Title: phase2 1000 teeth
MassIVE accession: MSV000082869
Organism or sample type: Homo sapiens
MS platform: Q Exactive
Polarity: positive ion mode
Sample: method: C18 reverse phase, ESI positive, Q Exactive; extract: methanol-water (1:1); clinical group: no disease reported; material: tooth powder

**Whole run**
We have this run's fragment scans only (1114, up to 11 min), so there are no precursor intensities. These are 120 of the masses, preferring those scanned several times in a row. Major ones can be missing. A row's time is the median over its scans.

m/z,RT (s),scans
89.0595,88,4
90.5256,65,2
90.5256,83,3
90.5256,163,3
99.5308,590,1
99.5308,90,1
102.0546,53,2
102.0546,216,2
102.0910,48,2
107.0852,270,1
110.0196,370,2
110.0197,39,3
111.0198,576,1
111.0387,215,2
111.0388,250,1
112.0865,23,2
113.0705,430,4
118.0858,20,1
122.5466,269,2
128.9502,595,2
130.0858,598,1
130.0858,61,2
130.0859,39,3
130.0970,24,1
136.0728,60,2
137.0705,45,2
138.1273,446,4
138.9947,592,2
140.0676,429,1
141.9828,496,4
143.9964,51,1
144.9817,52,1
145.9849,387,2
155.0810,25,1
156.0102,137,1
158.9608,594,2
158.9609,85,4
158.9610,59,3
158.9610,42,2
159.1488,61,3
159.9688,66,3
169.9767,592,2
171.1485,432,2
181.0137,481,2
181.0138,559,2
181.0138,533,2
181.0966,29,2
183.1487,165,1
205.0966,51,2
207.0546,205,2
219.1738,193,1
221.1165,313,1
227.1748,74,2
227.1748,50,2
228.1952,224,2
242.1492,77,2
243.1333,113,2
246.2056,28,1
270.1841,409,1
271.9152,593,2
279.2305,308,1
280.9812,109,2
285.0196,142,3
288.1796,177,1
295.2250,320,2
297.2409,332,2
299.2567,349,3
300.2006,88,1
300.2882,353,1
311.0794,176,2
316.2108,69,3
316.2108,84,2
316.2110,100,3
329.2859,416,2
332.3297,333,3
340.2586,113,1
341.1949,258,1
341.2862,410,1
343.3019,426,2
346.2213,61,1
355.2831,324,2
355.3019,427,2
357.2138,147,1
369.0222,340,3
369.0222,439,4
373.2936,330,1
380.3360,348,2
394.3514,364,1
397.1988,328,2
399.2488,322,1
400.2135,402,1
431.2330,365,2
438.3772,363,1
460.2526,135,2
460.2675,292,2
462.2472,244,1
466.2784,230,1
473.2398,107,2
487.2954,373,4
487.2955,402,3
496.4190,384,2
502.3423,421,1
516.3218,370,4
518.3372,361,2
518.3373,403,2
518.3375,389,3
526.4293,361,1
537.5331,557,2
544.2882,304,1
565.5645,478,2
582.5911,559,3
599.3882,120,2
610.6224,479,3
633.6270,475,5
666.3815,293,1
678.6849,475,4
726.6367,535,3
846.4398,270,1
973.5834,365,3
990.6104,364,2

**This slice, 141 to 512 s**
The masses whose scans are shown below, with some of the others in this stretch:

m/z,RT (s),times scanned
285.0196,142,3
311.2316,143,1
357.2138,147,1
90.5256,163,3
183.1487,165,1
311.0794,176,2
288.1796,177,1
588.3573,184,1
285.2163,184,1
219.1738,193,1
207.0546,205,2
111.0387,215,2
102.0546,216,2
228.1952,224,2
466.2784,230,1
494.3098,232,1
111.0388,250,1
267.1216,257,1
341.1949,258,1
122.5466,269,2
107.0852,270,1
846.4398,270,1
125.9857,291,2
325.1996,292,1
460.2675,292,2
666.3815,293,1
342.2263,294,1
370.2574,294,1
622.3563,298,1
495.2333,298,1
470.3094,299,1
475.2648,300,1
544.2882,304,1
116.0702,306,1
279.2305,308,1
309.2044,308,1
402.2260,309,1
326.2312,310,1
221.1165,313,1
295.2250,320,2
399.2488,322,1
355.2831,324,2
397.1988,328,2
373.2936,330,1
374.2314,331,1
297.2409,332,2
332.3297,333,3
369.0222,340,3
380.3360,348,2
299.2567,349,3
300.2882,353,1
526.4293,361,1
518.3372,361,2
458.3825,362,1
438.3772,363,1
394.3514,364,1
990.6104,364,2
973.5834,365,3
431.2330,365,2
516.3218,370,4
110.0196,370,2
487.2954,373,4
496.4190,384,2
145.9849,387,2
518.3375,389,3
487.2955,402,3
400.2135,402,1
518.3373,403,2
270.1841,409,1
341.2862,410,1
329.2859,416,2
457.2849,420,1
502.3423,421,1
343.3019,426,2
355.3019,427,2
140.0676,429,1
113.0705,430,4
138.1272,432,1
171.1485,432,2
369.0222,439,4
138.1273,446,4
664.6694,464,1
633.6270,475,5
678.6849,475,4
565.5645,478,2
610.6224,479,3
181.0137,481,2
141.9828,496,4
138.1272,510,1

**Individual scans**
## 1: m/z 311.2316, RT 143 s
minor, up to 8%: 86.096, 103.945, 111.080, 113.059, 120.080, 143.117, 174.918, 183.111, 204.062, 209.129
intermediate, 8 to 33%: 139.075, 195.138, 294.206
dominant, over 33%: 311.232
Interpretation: Composition C17H31N2O3+; not identified further.
Peak formulas, by exact mass:
- 86.096 C5H12N+
- 111.080 C7H11O+
- 113.059 C6H9O2+ (loss of C11H22N2O)
- 120.080 C8H10N+ (loss of C9H21NO3)
- 139.075 C8H11O2+ (loss of C9H20N2O)
- 143.117 C7H15N2O+ (loss of C10H16O2)
- 183.111 C9H15N2O2+ (loss of C8H16O)
- 195.138 C12H19O2+ (loss of C5H12N2O)
- 294.206 C17H28NO3+ (loss of NH3)
- 311.232 C17H31N2O3+ precursor

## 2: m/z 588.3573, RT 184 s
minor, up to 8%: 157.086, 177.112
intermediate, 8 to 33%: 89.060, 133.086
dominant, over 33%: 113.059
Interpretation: Composition C26H54NO13+; not identified further.
Peak formulas, by exact mass:
- 89.060 C4H9O2+
- 113.059 C6H9O2+
- 133.086 C6H13O3+

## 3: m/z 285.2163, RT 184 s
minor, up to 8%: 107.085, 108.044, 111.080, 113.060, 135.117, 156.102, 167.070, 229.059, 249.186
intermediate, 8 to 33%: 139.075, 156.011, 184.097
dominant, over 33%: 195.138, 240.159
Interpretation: Ion formula probably C15H29N2O3+. Another ion of the same compound would help confirm this.
Peak formulas, by exact mass:
- 108.044 C6H6NO+
- 135.117 C10H15+ (loss of C5H14N2O3)
- 139.075 C8H11O2+ (loss of C7H18N2O)
- 156.102 C8H14NO2+ (loss of C7H15NO)
- 184.097 C9H14NO3+ (loss of C6H15N)
- 195.138 C12H19O2+ (loss of C3H10N2O)
- 240.159 C13H22NO3+ (loss of C2H7N)

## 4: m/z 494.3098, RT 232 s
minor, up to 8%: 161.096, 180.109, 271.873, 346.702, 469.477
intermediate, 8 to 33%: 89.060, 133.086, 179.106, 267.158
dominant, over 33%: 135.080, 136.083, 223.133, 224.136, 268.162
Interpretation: Likely formula C27H40O7 ([M+NH4]+, ion C27H44NO7+).
Peak formulas, by exact mass:
- 135.080 C9H11O+
- 161.096 C11H13O+
- 179.106 C11H15O2+
- 223.133 C13H19O3+
- 267.158 C15H23O4+

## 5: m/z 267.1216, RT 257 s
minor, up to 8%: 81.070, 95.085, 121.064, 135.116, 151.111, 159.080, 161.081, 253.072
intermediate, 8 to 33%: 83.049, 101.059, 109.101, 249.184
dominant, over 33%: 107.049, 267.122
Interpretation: Composition C14H19O5+; not identified further. This scan alone may not settle the call.
Peak formulas, by exact mass:
- 81.070 C6H9+ (loss of C8H10O5)
- 83.049 C5H7O+ (loss of C9H12O4)
- 95.085 C7H11+ (loss of C7H8O5)
- 101.059 C5H9O2+ (loss of C9H10O3)
- 107.049 C7H7O+ (loss of C7H12O4)
- 109.101 C8H13+ (loss of C6H6O5)
- 121.064 C8H9O+ (loss of C6H10O4)
- 135.116 C10H15+ (loss of C4H4O5)
- 151.111 C10H15O+ (loss of C4H4O4)
- 159.080 C11H11O+ (loss of C3H8O4)
- 161.081 C7H13O4+ (loss of C7H6O)
- 267.122 C14H19O5+ precursor

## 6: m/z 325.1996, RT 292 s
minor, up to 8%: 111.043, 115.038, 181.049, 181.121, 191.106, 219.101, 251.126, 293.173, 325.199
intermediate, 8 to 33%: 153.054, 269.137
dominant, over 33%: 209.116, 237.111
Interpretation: Likely formula C18H28O5 ([M+H]+, ion C18H29O5+).
Peak formulas, by exact mass:
- 111.043 C6H7O2+
- 153.054 C8H9O3+ (loss of C10H20O2)
- 181.049 C9H9O4+ (loss of C9H20O)
- 191.106 C12H15O2+ (loss of C6H14O3)
- 209.116 C12H17O3+ (loss of C6H12O2)
- 237.111 C13H17O4+ (loss of C5H12O)
- 269.137 C14H21O5+ (loss of C4H8)
- 293.173 C17H25O4+ (loss of CH4O)
- 325.199 C18H29O5+ precursor

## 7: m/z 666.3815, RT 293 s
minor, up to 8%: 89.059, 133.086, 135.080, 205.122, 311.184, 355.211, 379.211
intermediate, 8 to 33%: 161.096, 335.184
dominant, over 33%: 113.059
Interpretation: Likely formula C35H52O11 ([M+NH4]+, ion C35H56NO11+). Likely class: Benzene and substituted derivatives.
Peak formulas, by exact mass:
- 89.059 C4H9O2+
- 113.059 C6H9O2+
- 133.086 C6H13O3+
- 135.080 C9H11O+
- 161.096 C11H13O+
- 335.184 C19H27O5+
- 355.211 C19H31O6+
Possible structures for C35H52O11 [M+NH4]+ (probability):
- C=C(C)C(=O)OCCOCCOCCOc1ccc(C(C)(C)c2ccc(OCCOCCOCCOCCOCCO)cc2)cc1 (in silico) (8%)
- C=C(C)C(=O)OCCOCCOCCOCCOCCOCCOc1ccc(C(C)(C)c2ccc(OCCOCCO)cc2)cc1 (in silico) (5%)
- not listed (87%)

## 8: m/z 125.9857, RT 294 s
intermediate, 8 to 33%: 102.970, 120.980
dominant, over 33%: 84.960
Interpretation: Likely calcium adduct ion: CaC3H4NO2+.

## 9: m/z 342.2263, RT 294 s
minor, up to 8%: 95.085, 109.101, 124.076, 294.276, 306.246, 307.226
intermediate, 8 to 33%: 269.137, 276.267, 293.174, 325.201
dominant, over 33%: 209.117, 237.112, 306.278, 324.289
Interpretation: Elutes with scan 6, and together they fit one molecule, C18H28O5, as [M+H]+ there and [M+NH4]+ here. The ion is then C18H32NO5+.

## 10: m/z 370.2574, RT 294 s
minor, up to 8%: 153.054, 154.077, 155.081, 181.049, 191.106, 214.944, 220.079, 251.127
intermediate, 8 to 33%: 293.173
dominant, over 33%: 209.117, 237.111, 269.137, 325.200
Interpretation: Ion formula probably C20H36NO5+.
Peak formulas, by exact mass:
- 209.117 C12H17O3+ (loss of C8H19NO2)
- 269.137 C14H21O5+ (loss of C6H15N)
- 293.173 C17H25O4+
- 325.200 C18H29O5+ (loss of C2H7N)

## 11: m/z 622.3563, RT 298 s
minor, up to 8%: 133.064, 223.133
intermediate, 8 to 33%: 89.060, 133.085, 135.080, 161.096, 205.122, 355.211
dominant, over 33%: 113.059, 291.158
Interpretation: Likely formula C33H48O10 ([M+NH4]+, ion C33H52NO10+).
Peak formulas, by exact mass:
- 89.060 C4H9O2+
- 113.059 C6H9O2+
- 133.085 C6H13O3+
- 135.080 C9H11O+
- 161.096 C11H13O+
- 205.122 C13H17O2+
- 291.158 C17H23O4+
- 355.211 C19H31O6+
Possible structures for C33H48O10 [M+NH4]+ (probability):
- C=C(C)C(=O)OCCOCCOc1ccc(C(C)(C)c2ccc(OCCOCCOCCOCCOCCO)cc2)cc1 (in silico) (15%)
- C=C(C)C(=O)OCCOCCOCCOc1ccc(C(C)(C)c2ccc(OCCOCCOCCOCCO)cc2)cc1 (in silico) (5%)
- not listed (80%)

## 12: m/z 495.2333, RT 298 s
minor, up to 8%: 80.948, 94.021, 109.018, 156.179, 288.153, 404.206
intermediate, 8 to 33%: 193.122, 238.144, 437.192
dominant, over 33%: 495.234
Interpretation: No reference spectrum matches. No formula scored well.

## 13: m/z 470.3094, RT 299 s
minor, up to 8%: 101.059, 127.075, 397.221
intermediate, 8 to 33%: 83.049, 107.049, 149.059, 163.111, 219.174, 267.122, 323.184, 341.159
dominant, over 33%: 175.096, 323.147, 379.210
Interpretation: Likely formula C25H40O7 ([M+NH4]+, ion C25H44NO7+).
Peak formulas, by exact mass:
- 83.049 C5H7O+
- 107.049 C7H7O+
- 149.059 C9H9O2+
- 163.111 C11H15O+
- 175.096 C8H15O4+
- 219.174 C15H23O+
- 267.122 C14H19O5+
- 323.184 C18H27O5+ (loss of C7H17NO2)
- 341.159 C17H25O7+ (loss of C8H19N)
Possible structures for C25H40O7 [M+NH4]+ (probability):
- CCC(=O)OCC(CO)(CO)COC(=O)CCc1cc(C(C)(C)C)c(O)c(C(C)(C)C)c1 (in silico) (20%)
- not listed (80%)

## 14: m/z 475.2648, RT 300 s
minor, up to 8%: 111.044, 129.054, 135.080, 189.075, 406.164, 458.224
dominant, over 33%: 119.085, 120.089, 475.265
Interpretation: Elutes with scan 13, and together they fit one molecule, C25H40O7, as [M+NH4]+ there and [M+Na]+ here. The ion is then C25H40NaO7+.
Peak formulas, by exact mass:
- 111.044 C6H7O2+
- 119.085 C9H11+
- 135.080 C9H11O+
- 475.265 C25H40NaO7+ precursor

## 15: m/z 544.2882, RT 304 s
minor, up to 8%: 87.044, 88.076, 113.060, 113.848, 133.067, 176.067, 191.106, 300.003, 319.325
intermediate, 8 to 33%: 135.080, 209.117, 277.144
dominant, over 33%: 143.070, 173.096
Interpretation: Likely formula C30H38O8 ([M+NH4]+, ion C30H42NO8+).
Peak formulas, by exact mass:
- 87.044 C4H7O2+
- 113.060 C6H9O2+
- 135.080 C9H11O+
- 143.070 C7H11O3+
- 173.096 C12H13O+
- 191.106 C12H15O2+
- 209.117 C12H17O3+
- 277.144 C19H19NO+•

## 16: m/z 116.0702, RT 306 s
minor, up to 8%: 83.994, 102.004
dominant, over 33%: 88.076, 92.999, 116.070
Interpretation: Likely formula C5H9NO2 ([M+H]+, ion C5H10NO2+).
Peak formulas, by exact mass:
- 88.076 C4H10NO+ (loss of CO)
- 116.070 C5H10NO2+ precursor

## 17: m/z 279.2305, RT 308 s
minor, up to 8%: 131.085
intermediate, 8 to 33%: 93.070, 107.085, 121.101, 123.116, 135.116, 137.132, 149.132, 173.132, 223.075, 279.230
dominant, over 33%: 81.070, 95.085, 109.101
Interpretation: Probably FA 18:3, C18H30O2, as [M+H]+.
Peak formulas, by exact mass:
- 81.070 C6H9+ (loss of C12H22O2)
- 93.070 C7H9+ (loss of C11H22O2)
- 95.085 C7H11+ (loss of C11H20O2)
- 107.085 C8H11+ (loss of C10H20O2)
- 109.101 C8H13+ (loss of C10H18O2)
- 121.101 C9H13+ (loss of C9H18O2)
- 123.116 C9H15+ (loss of C9H16O2)
- 131.085 C10H11+
- 135.116 C10H15+ (loss of C8H16O2)
- 137.132 C10H17+ (loss of C8H14O2)
- 149.132 C11H17+ (loss of C7H14O2)
- 279.230 C18H31O2+ precursor

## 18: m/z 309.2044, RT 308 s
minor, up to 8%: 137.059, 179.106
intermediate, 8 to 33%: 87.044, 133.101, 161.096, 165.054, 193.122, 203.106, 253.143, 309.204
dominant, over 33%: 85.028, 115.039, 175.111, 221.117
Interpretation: Likely formula C18H28O4 ([M+H]+, ion C18H29O4+).
Peak formulas, by exact mass:
- 85.028 C4H5O2+
- 87.044 C4H7O2+
- 115.039 C5H7O3+ (loss of C13H22O)
- 133.101 C10H13+ (loss of C8H16O4)
- 161.096 C11H13O+ (loss of C7H16O3)
- 165.054 C9H9O3+ (loss of C9H20O)
- 175.111 C12H15O+ (loss of C6H14O3)
- 179.106 C11H15O2+ (loss of C7H14O2)
- 193.122 C12H17O2+ (loss of C6H12O2)
- 221.117 C13H17O3+ (loss of C5H12O)
- 253.143 C14H21O4+ (loss of C4H8)
- 309.204 C18H29O4+ precursor

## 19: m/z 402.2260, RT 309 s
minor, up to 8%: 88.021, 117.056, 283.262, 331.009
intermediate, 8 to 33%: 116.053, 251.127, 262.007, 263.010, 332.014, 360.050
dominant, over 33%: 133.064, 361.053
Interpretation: Composition C23H32NO5+; not identified further. This scan alone may not settle the call. Much of the strong signal is not assigned to this ion.

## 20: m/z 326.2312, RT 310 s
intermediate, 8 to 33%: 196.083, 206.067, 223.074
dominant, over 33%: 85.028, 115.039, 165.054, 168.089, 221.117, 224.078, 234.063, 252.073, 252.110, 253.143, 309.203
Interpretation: Elutes with scan 18, and together they fit one molecule, C18H28O4, as [M+H]+ there and [M+NH4]+ here. The ion is then C18H32NO4+.

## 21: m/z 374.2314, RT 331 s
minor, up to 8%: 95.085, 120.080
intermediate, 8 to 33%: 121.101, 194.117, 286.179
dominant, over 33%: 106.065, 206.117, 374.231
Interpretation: Composition C22H32NO4+; not identified further.
Peak formulas, by exact mass:
- 106.065 C7H8N+
- 120.080 C8H10N+
- 121.101 C9H13+
- 194.117 C11H16NO2+ (loss of C11H16O2)
- 206.117 C12H16NO2+ (loss of C10H16O2)
- 286.179 C18H24NO2+ (loss of C4H8O2)
- 374.231 C22H32NO4+ precursor

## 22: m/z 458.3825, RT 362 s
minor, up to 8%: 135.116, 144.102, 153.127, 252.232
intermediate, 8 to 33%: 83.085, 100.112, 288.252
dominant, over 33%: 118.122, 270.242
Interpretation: Composition C26H52NO5+; not identified further.
Peak formulas, by exact mass:
- 83.085 C6H11+
- 100.112 C6H14N+
- 118.122 C6H16NO+
- 135.116 C10H15+
- 144.102 C7H14NO2+
- 153.127 C10H17O+
- 252.232 C16H30NO+
- 270.242 C16H32NO2+ (loss of C10H20O3)
- 288.252 C16H34NO3+ (loss of C10H18O2)

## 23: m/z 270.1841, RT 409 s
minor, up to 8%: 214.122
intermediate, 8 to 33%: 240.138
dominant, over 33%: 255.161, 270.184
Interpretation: Likely formula C18H23NO ([M+H]+, ion C18H24NO+).
Peak formulas, by exact mass:
- 214.122 C14H16NO+ (loss of C4H8)
- 240.138 C16H18NO+ (loss of C2H6)
- 255.161 C17H21NO+•
- 270.184 C18H24NO+ precursor

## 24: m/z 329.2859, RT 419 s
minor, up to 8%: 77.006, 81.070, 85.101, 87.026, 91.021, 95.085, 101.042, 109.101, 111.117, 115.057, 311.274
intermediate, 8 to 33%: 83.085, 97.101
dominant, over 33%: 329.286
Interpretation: Likely formula C20H40OS ([M+H]+, ion C20H41OS+).
Peak formulas, by exact mass:
- 77.006 C2H5OS+
- 81.070 C6H9+
- 83.085 C6H11+
- 85.101 C6H13+
- 87.026 C4H7S+
- 91.021 C3H7OS+
- 95.085 C7H11+
- 97.101 C7H13+
- 101.042 C5H9S+
- 109.101 C8H13+
- 111.117 C8H15+
- 115.057 C6H11S+
- 329.286 C20H41OS+ precursor

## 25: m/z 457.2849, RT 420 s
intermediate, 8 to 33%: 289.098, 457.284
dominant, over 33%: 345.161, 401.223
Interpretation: Likely formula C28H41O3P ([M+H]+, ion C28H42O3P+).
Peak formulas, by exact mass:
- 289.098 C16H18O3P+ (loss of C12H24)
- 345.161 C20H26O3P+ (loss of C8H16)
- 401.223 C24H34O3P+ (loss of C4H8)
- 457.284 C28H42O3P+ precursor
Possible structures for C28H41O3P [M+H]+ (probability):
- CC(C)(C)c1cc(C(C)(C)C)c2op(O)oc3c(C(C)(C)C)cc(C(C)(C)C)cc3c2c1 (27%)
- not listed (73%)

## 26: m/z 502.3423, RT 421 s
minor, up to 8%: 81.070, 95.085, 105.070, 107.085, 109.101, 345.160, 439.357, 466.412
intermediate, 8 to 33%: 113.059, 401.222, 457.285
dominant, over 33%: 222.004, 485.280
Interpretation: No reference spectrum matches. No formula scored well. Mass differences fit C2H7N to 457.285. Low-mass fragments fit 113.059 C6H9O2+.

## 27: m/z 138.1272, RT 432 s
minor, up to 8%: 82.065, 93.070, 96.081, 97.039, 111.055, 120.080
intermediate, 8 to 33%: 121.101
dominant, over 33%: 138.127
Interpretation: Composition C9H16N+; not identified further.
Peak formulas, by exact mass:
- 82.065 C5H8N+ (loss of C4H8)
- 93.070 C7H9+ (loss of C2H7N)
- 96.081 C6H10N+ (loss of C3H6)
- 121.101 C9H13+ (loss of NH3)
- 138.127 C9H16N+ precursor

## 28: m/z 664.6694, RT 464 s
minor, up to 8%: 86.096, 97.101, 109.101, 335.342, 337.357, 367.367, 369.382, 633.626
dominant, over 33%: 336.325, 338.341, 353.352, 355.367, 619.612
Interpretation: Ion formula probably C42H86N3O2+.
Peak formulas, by exact mass:
- 86.096 C5H12N+
- 335.342 C22H43N2+
- 336.325 C22H42NO+
- 338.341 C22H44NO+
- 353.352 C22H45N2O+
- 355.367 C22H47N2O+
- 619.612 C40H79N2O2+ (loss of C2H7N)
- 633.626 C41H81N2O2+ (loss of CH5N)

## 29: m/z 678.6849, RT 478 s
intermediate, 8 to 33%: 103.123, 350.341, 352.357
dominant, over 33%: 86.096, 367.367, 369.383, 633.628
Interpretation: Ion formula probably C43H88N3O2+.
Peak formulas, by exact mass:
- 86.096 C5H12N+
- 103.123 C5H15N2+
- 350.341 C23H44NO+
- 352.357 C23H46NO+
- 367.367 C23H47N2O+
- 369.383 C23H49N2O+
- 633.628 C41H81N2O2+ (loss of C2H7N)

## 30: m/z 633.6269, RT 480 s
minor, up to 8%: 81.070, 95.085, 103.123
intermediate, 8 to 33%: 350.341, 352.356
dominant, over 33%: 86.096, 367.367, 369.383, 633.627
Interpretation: Likely formula C41H80N2O2 ([M+H]+, ion C41H81N2O2+).
Peak formulas, by exact mass:
- 86.096 C5H12N+
- 103.123 C5H15N2+
- 350.341 C23H44NO+
- 352.356 C23H46NO+
- 367.367 C23H47N2O+
- 369.383 C23H49N2O+
- 633.627 C41H81N2O2+ precursor
Possible structures for C41H80N2O2 [M+H]+ (probability):
- CCCCCCCCC=CCCCCCCCC(=O)NCCCCCNC(=O)CCCCCCCCCCCCCCCCC (in silico) (20%)
- not listed (80%)

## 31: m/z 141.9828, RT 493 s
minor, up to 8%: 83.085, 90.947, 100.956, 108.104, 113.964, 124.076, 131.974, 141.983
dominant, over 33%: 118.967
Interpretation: Likely chromium adduct ion: CrC2H6N2O2+.

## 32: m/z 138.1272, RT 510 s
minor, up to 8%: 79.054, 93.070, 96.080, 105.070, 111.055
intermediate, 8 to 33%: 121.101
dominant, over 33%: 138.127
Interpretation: Composition C9H16N+; not identified further.
Peak formulas, by exact mass:
- 93.070 C7H9+ (loss of C2H7N)
- 96.080 C6H10N+ (loss of C3H6)
- 121.101 C9H13+ (loss of NH3)
- 138.127 C9H16N+ precursor

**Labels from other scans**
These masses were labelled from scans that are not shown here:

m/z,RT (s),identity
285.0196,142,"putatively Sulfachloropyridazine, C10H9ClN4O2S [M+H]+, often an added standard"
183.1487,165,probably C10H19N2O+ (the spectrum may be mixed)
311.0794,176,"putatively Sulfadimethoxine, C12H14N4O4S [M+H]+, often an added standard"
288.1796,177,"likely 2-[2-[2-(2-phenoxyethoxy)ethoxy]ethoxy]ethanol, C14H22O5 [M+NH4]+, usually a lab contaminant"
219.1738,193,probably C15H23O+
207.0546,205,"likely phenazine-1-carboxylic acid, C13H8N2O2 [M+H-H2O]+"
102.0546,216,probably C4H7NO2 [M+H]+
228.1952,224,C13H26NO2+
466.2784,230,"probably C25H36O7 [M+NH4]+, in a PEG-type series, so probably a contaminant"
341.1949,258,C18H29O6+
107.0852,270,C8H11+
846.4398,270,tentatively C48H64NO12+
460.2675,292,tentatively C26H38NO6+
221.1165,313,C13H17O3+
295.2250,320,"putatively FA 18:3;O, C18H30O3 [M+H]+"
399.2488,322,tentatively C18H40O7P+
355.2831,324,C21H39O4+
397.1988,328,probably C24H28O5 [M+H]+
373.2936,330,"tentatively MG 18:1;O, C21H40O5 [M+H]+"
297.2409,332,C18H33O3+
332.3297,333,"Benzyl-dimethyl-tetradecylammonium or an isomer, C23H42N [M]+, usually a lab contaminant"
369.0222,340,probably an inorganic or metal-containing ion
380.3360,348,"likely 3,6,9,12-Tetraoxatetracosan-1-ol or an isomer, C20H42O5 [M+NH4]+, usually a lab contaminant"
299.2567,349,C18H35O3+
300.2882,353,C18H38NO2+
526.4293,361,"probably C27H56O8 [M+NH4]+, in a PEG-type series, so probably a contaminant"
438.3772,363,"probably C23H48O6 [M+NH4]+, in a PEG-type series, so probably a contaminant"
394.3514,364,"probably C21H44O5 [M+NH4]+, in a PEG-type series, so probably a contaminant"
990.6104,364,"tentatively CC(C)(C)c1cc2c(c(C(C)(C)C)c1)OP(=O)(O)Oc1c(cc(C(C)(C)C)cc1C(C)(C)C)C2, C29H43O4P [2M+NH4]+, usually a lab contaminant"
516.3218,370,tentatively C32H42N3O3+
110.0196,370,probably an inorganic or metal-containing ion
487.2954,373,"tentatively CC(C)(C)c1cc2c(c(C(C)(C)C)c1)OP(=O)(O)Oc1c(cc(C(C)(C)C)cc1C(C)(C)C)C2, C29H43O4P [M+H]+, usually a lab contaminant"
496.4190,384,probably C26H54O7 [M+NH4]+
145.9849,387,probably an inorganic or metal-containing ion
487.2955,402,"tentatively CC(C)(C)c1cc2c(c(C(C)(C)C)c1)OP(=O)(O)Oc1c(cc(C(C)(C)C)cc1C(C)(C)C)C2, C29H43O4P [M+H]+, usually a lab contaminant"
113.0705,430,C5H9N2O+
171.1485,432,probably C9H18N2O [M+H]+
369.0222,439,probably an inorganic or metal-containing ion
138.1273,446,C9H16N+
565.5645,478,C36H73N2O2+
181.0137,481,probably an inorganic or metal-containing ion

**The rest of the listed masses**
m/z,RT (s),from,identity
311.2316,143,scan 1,C17H31N2O3+
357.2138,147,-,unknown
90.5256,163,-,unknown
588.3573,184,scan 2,C26H54NO13+
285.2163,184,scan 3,tentatively C15H29N2O3+
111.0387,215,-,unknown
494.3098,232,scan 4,probably C27H40O7 [M+NH4]+
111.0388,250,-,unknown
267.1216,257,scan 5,probably C14H19O5+
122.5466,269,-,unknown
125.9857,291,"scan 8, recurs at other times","probably a calcium adduct ion (perhaps background, or a peak's tail)"
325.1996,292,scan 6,probably C18H28O5 [M+H]+
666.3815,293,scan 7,"probably C35H52O11 [M+NH4]+, in a PEG-type series, so probably a contaminant"
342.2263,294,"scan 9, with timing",probably [M+NH4]+ of the molecule that gives 325.1996 (C18H28O5)
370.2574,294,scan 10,tentatively C20H36NO5+
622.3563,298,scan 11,"probably C33H48O10 [M+NH4]+, in a PEG-type series, so probably a contaminant"
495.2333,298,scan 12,unknown
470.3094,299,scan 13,probably C25H40O7 [M+NH4]+
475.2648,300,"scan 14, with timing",probably [M+Na]+ of the molecule that gives 470.3094 (C25H40O7)
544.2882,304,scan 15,probably C30H38O8 [M+NH4]+
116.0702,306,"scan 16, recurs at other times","probably C5H9NO2 [M+H]+ (perhaps background, or a peak's tail)"
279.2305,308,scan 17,"likely FA 18:3, C18H30O2 [M+H]+"
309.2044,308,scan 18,probably C18H28O4 [M+H]+
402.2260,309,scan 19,"probably C23H32NO5+ (the spectrum may be mixed), in a PEG-type series, so probably a contaminant"
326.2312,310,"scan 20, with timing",probably [M+NH4]+ of the molecule that gives 309.2044 (C18H28O4)
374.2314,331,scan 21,C22H32NO4+
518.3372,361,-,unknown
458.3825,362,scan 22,C26H52NO5+
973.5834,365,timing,"probably [2M+H]+ of the molecule that gives 990.6104 (C29H43O4P), usually a lab contaminant"
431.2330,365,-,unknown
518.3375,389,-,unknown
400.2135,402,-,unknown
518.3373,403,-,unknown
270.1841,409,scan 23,probably C18H23NO [M+H]+
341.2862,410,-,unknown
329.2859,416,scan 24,probably C20H40OS [M+H]+
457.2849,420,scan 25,probably C28H41O3P [M+H]+
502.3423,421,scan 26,unknown
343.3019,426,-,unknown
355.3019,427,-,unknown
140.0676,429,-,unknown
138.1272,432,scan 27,C9H16N+
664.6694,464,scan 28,tentatively C42H86N3O2+
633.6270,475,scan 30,probably C41H80N2O2 [M+H]+
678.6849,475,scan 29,tentatively C43H88N3O2+
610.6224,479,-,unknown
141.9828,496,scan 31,probably a chromium adduct ion
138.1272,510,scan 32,C9H16N+

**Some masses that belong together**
- At 292 s, 2 masses probably come from one molecule, C18H28O5: 325.1996 [M+H]+ and 342.2263 [M+NH4]+.
- At 299 s, 2 masses probably come from one molecule, C25H40O7: 470.3094 [M+NH4]+ and 475.2648 [M+Na]+.
- At 308 s, 2 masses probably come from one molecule, C18H28O4: 309.2044 [M+H]+ and 326.2312 [M+NH4]+.
- At 364 s, 2 masses probably come from one molecule, tentatively CC(C)(C)c1cc2c(c(C(C)(C)C)c1)OP(=O)(O)Oc1c(cc(C(C)(C)C)cc1C(C)(C)C)C2 (C29H43O4P), usually a lab contaminant: 990.6104 [2M+NH4]+ and 973.5834 [2M+H]+.